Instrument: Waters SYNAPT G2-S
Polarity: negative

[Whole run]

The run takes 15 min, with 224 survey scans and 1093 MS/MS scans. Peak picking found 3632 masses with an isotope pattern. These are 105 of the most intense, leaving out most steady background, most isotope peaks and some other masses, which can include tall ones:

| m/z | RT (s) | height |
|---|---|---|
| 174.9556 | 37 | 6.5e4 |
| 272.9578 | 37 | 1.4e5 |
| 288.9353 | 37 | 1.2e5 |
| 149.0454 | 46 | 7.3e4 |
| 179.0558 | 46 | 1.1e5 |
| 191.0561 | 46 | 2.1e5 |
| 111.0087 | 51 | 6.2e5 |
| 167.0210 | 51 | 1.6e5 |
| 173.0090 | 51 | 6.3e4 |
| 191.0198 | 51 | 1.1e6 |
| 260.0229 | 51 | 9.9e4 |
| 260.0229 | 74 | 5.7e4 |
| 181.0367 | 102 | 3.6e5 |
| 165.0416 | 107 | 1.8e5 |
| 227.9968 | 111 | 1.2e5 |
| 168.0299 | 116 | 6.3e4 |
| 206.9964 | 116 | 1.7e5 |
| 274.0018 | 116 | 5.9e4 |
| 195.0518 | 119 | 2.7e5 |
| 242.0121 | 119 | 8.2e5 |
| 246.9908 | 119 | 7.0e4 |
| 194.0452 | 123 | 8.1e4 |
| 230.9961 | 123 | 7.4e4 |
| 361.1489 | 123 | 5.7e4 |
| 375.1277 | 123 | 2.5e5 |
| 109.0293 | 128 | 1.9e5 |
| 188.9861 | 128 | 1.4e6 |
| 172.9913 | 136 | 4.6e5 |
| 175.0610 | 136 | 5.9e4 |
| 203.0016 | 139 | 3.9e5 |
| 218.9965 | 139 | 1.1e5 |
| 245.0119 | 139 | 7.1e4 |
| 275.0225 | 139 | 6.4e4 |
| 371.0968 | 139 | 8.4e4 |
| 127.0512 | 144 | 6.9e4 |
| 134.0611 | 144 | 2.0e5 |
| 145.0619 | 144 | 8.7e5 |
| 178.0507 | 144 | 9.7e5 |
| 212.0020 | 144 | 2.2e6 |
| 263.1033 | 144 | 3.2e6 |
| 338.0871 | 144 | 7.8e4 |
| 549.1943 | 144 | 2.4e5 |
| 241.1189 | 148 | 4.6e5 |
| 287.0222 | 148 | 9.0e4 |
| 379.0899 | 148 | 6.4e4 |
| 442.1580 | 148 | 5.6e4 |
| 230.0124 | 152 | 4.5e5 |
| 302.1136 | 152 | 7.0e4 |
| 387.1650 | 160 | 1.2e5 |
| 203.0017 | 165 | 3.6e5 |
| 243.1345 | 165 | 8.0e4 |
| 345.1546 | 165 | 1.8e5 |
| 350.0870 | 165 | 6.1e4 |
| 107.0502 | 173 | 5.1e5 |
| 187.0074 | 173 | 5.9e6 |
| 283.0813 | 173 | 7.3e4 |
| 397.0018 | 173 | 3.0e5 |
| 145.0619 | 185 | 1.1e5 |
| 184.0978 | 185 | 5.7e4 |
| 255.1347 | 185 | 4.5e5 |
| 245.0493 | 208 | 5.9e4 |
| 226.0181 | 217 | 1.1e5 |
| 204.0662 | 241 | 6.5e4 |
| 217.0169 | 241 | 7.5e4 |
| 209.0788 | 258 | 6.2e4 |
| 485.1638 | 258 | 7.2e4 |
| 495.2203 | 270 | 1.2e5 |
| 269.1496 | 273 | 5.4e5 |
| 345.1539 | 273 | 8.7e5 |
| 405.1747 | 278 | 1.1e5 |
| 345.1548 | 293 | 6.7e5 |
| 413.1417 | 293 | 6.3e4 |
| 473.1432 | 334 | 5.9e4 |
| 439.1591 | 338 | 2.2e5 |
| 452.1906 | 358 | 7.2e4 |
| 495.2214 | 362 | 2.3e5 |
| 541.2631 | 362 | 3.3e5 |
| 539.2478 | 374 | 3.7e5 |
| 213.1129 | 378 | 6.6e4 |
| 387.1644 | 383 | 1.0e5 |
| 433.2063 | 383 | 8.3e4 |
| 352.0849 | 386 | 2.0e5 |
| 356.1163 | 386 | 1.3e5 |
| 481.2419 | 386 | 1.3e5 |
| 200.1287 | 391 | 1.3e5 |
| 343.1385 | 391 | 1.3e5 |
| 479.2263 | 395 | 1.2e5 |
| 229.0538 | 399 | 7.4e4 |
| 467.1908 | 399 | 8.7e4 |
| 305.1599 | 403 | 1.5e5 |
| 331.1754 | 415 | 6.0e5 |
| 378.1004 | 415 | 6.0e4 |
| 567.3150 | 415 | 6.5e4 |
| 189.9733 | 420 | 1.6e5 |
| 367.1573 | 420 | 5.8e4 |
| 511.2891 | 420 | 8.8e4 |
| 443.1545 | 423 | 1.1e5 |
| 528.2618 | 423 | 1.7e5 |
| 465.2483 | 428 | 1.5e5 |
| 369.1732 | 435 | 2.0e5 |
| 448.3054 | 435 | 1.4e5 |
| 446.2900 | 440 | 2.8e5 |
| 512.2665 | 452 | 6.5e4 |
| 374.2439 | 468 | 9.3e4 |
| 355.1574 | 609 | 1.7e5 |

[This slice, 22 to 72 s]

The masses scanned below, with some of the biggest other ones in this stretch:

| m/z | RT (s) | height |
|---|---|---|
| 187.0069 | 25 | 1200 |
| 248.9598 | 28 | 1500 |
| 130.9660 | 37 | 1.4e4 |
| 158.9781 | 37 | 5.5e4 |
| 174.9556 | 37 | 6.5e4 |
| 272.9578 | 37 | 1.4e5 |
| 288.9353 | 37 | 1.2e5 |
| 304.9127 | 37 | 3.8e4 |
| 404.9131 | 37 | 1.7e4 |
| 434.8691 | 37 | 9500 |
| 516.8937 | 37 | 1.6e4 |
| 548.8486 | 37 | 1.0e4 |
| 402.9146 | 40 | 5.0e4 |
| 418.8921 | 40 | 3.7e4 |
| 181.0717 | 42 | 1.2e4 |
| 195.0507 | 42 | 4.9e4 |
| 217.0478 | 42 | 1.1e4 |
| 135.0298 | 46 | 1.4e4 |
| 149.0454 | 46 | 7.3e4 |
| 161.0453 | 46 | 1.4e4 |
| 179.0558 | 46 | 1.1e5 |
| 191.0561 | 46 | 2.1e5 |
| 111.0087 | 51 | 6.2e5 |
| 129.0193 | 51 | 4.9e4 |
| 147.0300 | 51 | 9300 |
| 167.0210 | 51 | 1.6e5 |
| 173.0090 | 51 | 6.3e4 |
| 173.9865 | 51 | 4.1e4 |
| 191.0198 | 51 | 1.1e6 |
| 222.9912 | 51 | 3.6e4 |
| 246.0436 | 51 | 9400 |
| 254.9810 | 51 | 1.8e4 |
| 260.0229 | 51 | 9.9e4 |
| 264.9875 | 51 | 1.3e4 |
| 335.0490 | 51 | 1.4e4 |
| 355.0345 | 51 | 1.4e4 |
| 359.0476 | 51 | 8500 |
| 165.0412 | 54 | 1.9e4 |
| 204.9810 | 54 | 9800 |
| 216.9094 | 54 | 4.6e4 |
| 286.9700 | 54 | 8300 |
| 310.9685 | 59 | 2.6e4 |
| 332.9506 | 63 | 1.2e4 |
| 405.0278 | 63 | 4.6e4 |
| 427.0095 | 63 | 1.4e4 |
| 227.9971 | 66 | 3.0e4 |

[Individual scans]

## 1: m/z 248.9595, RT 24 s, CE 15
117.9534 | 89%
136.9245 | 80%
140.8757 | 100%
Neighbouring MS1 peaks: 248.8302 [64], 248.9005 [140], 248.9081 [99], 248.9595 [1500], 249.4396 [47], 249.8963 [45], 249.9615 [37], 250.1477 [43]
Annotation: Likely inorganic or metal-containing ion. This scan alone may not settle the call. Confidence 0.78.

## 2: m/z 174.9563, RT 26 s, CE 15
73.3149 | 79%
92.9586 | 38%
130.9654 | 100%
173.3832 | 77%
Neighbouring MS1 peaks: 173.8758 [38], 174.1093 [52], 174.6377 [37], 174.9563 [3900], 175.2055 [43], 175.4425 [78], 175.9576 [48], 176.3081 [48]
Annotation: Likely inorganic or metal-containing ion. This scan alone may not settle the call. Confidence 0.78.

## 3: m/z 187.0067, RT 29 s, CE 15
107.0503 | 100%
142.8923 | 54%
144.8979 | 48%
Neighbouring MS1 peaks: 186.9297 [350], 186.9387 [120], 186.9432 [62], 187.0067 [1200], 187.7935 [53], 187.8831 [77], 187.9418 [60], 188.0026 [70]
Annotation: Ion C7H7O4S-, likely [M-H]- of C7H8O4S; structure open. Some main peaks are unassigned, so the spectrum may be mixed.

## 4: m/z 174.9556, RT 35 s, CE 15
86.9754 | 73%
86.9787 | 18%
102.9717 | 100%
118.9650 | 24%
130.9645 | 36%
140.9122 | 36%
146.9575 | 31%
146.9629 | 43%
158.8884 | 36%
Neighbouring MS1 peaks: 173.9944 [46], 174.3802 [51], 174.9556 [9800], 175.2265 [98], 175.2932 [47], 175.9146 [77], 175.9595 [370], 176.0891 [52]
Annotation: Likely inorganic or metal-containing ion. Confidence 0.80.

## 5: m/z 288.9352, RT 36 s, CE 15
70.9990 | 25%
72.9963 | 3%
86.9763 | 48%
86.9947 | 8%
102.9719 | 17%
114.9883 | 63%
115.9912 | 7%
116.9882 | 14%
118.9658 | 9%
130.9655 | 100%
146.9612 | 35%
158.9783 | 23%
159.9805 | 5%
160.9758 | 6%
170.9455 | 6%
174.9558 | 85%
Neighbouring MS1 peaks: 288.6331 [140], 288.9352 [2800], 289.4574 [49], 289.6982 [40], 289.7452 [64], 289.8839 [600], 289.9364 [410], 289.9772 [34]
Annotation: Likely inorganic or metal-containing ion. Confidence 0.80.

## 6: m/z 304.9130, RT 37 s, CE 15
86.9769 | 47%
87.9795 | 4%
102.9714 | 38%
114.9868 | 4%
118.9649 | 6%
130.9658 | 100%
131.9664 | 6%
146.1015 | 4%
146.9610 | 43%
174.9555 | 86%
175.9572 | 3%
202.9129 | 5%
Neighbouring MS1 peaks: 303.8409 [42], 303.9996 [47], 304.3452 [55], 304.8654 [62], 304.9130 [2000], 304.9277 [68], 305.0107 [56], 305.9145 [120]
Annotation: Likely inorganic or metal-containing ion. Confidence 0.80.

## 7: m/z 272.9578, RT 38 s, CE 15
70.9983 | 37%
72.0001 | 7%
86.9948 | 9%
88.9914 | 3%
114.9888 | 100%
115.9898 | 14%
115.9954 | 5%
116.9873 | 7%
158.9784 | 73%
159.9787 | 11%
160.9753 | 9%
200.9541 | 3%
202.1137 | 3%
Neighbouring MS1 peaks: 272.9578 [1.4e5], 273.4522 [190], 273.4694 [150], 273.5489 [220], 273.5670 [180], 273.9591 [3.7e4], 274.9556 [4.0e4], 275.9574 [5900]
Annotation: Likely inorganic or metal-containing ion. This scan alone may not settle the call. Confidence 0.78.

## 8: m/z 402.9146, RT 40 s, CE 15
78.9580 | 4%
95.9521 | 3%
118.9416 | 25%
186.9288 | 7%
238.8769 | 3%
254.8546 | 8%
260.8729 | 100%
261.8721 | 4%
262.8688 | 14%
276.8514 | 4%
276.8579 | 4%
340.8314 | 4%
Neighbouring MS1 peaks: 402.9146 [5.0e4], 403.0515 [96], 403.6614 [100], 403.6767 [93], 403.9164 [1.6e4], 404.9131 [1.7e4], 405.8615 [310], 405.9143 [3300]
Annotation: Likely inorganic or metal-containing ion. Confidence 0.80.

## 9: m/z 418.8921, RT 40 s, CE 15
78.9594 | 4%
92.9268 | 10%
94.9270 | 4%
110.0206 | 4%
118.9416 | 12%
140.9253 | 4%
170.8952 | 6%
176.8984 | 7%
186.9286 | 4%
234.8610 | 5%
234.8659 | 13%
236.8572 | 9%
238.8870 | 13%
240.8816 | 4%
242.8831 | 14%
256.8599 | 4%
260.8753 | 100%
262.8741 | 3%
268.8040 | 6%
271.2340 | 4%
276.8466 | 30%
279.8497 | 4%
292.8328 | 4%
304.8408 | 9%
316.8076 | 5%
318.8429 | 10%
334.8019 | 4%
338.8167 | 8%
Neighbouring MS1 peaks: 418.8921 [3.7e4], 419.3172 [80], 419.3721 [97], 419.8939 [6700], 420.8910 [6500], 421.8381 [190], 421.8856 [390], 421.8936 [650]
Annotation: Likely inorganic or metal-containing ion. This scan alone may not settle the call. Confidence 0.78.

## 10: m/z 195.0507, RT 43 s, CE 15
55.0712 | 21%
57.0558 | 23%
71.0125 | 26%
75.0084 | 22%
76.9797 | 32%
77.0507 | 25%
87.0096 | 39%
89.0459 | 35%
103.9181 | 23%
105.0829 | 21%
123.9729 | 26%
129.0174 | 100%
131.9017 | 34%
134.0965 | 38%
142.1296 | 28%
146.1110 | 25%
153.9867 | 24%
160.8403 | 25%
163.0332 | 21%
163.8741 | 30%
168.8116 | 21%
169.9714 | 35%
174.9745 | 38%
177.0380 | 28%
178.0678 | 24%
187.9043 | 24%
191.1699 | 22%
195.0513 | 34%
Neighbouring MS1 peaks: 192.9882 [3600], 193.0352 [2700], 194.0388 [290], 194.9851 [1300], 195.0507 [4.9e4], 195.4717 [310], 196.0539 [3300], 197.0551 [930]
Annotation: Best ion formula, uncertain: C6H11O7-. Some main peaks are unassigned, so the spectrum may be mixed.

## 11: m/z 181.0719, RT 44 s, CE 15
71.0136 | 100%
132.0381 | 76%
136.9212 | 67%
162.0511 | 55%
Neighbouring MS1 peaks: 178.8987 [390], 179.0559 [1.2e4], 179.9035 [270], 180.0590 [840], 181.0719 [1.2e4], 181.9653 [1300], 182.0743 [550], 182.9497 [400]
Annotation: Tentatively Mannitol, OCC(O)C(O)C(O)C(O)CO or a related isomer (C6H14O6, [M-H]-). Some main peaks are unassigned, so the spectrum may be mixed.

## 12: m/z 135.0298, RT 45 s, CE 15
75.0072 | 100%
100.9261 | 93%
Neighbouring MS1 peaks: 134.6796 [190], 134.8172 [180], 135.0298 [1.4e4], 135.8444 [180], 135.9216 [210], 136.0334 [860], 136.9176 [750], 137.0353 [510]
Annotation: Ion formula C4H7O5-; adduct and structure open. This scan alone may not settle the call. Some main peaks are unassigned, so the spectrum may be mixed.

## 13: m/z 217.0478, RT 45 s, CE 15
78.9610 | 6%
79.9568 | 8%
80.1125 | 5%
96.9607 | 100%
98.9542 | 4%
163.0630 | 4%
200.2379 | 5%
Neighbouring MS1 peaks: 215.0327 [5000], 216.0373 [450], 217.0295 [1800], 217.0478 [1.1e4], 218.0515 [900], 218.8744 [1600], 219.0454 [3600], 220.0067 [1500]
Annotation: Comes out with scan 11, and together they fit one molecule, C6H14O6, as [M-H]- there and [M+Cl]- here. Without that clue: Likely inorganic or metal-containing ion. Confidence 0.80.

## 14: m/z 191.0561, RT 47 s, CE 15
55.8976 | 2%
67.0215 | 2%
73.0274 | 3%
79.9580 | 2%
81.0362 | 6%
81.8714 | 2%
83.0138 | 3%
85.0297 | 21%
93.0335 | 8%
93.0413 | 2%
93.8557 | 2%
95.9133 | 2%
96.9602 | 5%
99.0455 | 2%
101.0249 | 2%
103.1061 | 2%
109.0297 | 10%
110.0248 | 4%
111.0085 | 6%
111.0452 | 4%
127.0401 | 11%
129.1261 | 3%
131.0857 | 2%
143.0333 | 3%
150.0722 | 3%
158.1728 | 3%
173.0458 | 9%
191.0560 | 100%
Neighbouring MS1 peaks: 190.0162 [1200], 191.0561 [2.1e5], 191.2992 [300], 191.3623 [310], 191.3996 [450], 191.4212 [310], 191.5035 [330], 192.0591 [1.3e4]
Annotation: Tentatively Quinic acid, O=C(O)C1(O)CC(O)C(O)C(O)C1 (C7H12O6, [M-H]-). Confidence 0.56.
Candidates for C7H12O6 [M-H]-, with the chance of each:
  Quinic acid, O=C(O)C1(O)CC(O)C(O)C(O)C1: 56%
  1-hydroperoxy-3,4,5-trihydroxycyclohexane-1-carbaldehyde, O=CC1(OO)CC(O)C(O)C(O)C1: 4%
  not listed: 40%
Peak assignments:
  83.0138 C4H3O2- (loss of C3H8O4)
  85.0297 C4H5O2- (loss of C3H6O4)
  93.0335 C6H5O-
  99.0455 C5H7O2- (loss of C2H4O4)
  101.0249 C4H5O3- (loss of C3H6O3)
  109.0297 C6H5O2-
  111.0085 C5H3O3-
  111.0452 C6H7O2- (loss of CH4O4)
  127.0401 C6H7O3- (loss of CH2O2 + H2O)
  173.0458 C7H9O5- (loss of H2O)
  191.0560 precursor

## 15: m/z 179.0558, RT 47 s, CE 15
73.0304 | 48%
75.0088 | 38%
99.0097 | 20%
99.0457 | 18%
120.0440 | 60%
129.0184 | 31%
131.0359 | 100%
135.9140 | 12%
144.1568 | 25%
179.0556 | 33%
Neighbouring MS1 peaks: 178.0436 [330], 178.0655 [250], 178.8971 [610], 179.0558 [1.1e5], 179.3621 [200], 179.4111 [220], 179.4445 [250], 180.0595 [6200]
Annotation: Tentatively 2,3,4,5-tetrahydroxyhexanoic acid, CC(O)C(O)C(O)C(O)C(=O)O or a related isomer (C6H12O6, [M-H]-). Confidence 0.65.
Peak assignments:
  73.0304 C3H5O2- (loss of C3H6O4)
  75.0088 C2H3O3- (loss of C4H8O3)
  99.0097 C4H3O3-
  99.0457 C5H7O2- (loss of CH4O4)
  129.0184 C5H5O4-
  131.0359 C5H7O4- (loss of CH4O2)
  179.0556 precursor

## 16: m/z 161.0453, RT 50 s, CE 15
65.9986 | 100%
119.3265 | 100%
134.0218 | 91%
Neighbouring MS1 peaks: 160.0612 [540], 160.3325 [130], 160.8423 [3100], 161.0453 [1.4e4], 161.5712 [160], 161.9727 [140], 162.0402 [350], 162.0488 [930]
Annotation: Ion formula C6H9O5-; adduct and structure open. This scan alone may not settle the call. Some main peaks are unassigned, so the spectrum may be mixed.

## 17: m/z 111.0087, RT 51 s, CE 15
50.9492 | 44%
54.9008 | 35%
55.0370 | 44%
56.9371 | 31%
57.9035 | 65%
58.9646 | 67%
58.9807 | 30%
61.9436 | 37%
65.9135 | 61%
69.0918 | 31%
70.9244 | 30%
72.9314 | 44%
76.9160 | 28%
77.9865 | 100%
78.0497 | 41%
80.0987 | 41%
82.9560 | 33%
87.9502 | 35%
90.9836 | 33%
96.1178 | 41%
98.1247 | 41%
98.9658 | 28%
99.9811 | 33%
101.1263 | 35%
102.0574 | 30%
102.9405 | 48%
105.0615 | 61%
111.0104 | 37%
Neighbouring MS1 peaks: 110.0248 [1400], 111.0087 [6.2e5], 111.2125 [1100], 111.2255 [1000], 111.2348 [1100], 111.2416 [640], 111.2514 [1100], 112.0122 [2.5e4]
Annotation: Best ion formula, uncertain: C5H3O3-. Some main peaks are unassigned, so the spectrum may be mixed.

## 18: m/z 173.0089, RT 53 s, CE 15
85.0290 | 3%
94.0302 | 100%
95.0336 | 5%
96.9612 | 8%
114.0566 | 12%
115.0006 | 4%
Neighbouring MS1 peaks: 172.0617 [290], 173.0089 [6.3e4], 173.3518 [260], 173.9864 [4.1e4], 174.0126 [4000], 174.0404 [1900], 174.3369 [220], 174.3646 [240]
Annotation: Ion formula C6H5O6-; adduct and structure open. Some main peaks are unassigned, so the spectrum may be mixed.

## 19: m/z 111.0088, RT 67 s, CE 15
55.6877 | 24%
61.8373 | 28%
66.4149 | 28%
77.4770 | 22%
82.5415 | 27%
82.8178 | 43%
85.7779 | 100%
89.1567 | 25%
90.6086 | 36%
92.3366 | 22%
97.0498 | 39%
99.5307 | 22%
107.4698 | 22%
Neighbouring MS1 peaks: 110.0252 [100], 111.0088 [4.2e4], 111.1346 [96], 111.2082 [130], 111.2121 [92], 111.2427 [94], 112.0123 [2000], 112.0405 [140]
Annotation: Ion formula C5H3O3-; adduct and structure open. This scan alone may not settle the call. Some main peaks are unassigned, so the spectrum may be mixed.

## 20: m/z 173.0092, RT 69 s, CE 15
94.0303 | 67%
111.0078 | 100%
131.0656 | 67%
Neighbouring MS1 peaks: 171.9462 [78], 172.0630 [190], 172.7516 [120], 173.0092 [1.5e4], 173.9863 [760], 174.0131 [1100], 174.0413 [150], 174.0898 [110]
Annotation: Best ion formula, uncertain: C6H5O6-. Some main peaks are unassigned, so the spectrum may be mixed.

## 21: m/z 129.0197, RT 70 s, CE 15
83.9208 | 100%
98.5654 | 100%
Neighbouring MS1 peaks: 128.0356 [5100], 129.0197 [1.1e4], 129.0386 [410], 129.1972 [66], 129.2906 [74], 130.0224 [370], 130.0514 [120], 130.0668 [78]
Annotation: This mass peaks at the same time as that of scan 15, whose fragments include this mass, so it may be a piece formed before the scan. From this scan alone: Ion formula C5H5O4-; adduct and structure open. This scan alone may not settle the call. Some main peaks are unassigned, so the spectrum may be mixed.

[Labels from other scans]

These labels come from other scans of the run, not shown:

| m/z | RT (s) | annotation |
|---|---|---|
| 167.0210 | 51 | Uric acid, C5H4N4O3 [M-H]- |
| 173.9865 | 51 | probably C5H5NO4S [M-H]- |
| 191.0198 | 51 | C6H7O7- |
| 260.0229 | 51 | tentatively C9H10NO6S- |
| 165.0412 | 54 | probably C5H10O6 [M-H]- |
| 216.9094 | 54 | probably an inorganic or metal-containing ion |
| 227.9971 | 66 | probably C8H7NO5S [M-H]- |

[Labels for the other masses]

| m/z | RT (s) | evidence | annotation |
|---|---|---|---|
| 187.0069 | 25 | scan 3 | probably C7H8O4S [M-H]- (the spectrum may be mixed) |
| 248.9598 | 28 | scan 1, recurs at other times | probably an inorganic or metal-containing ion (perhaps background, or a peak's tail) |
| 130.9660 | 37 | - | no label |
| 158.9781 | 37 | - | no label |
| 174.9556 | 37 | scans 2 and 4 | probably an inorganic or metal-containing ion |
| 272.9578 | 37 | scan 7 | probably an inorganic or metal-containing ion |
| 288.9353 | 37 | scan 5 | probably an inorganic or metal-containing ion |
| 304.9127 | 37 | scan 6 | probably an inorganic or metal-containing ion |
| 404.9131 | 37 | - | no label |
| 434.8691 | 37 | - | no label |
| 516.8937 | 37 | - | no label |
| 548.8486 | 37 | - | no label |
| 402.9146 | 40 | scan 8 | probably an inorganic or metal-containing ion |
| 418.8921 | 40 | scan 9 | probably an inorganic or metal-containing ion |
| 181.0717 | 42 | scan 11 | tentatively Mannitol or an isomer, C6H14O6 [M-H]- (the spectrum may be mixed) |
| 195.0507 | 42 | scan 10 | tentatively C6H11O7- (the spectrum may be mixed) |
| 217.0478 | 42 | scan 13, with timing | probably [M+Cl]- of the molecule that gives 181.0717 (tentatively Mannitol or an isomer) |
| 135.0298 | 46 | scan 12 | probably C4H7O5- (the spectrum may be mixed) |
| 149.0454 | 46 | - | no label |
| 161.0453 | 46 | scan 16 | probably C6H9O5- (the spectrum may be mixed) |
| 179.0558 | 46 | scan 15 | tentatively 2,3,4,5-tetrahydroxyhexanoic acid or an isomer, C6H12O6 [M-H]- |
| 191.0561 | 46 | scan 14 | tentatively Quinic acid, C7H12O6 [M-H]- |
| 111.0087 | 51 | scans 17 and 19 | tentatively C5H3O3- (the spectrum may be mixed) |
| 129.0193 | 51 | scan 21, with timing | C5H5O4-, probably an in-source fragment of the molecule that gives 179.0558 (tentatively 2,3,4,5-tetrahydroxyhexanoic acid or an isomer) |
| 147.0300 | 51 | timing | probably [M-H-H2O]- of the molecule that gives 165.0412 (C5H10O6) |
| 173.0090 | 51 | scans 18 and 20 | probably C6H5O6- (the spectrum may be mixed) |
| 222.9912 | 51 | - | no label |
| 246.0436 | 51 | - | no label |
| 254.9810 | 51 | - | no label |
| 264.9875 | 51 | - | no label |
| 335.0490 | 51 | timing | probably [2M-H]- of the molecule that gives 167.0210 (Uric acid) |
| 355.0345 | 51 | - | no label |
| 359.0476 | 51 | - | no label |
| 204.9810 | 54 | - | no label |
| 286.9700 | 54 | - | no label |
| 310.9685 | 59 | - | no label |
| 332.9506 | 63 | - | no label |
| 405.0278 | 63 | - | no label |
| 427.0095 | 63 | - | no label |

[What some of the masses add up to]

- At 42 s, 2 masses probably come from one molecule, tentatively Mannitol or an isomer (C6H14O6): 181.0717 [M-H]- and 217.0478 [M+Cl]-.
- At 46 s, 2 masses probably come from one molecule, tentatively 2,3,4,5-tetrahydroxyhexanoic acid or an isomer (C6H12O6): 179.0558 [M-H]- and 129.0193 fragment.
- At 51 s, 2 masses probably come from one molecule, Uric acid (C5H4N4O3): 167.0210 [M-H]- and 335.0490 [2M-H]-.
- At 54 s, 2 masses probably come from one molecule, C5H10O6: 165.0412 [M-H]- and 147.0300 [M-H-H2O]-.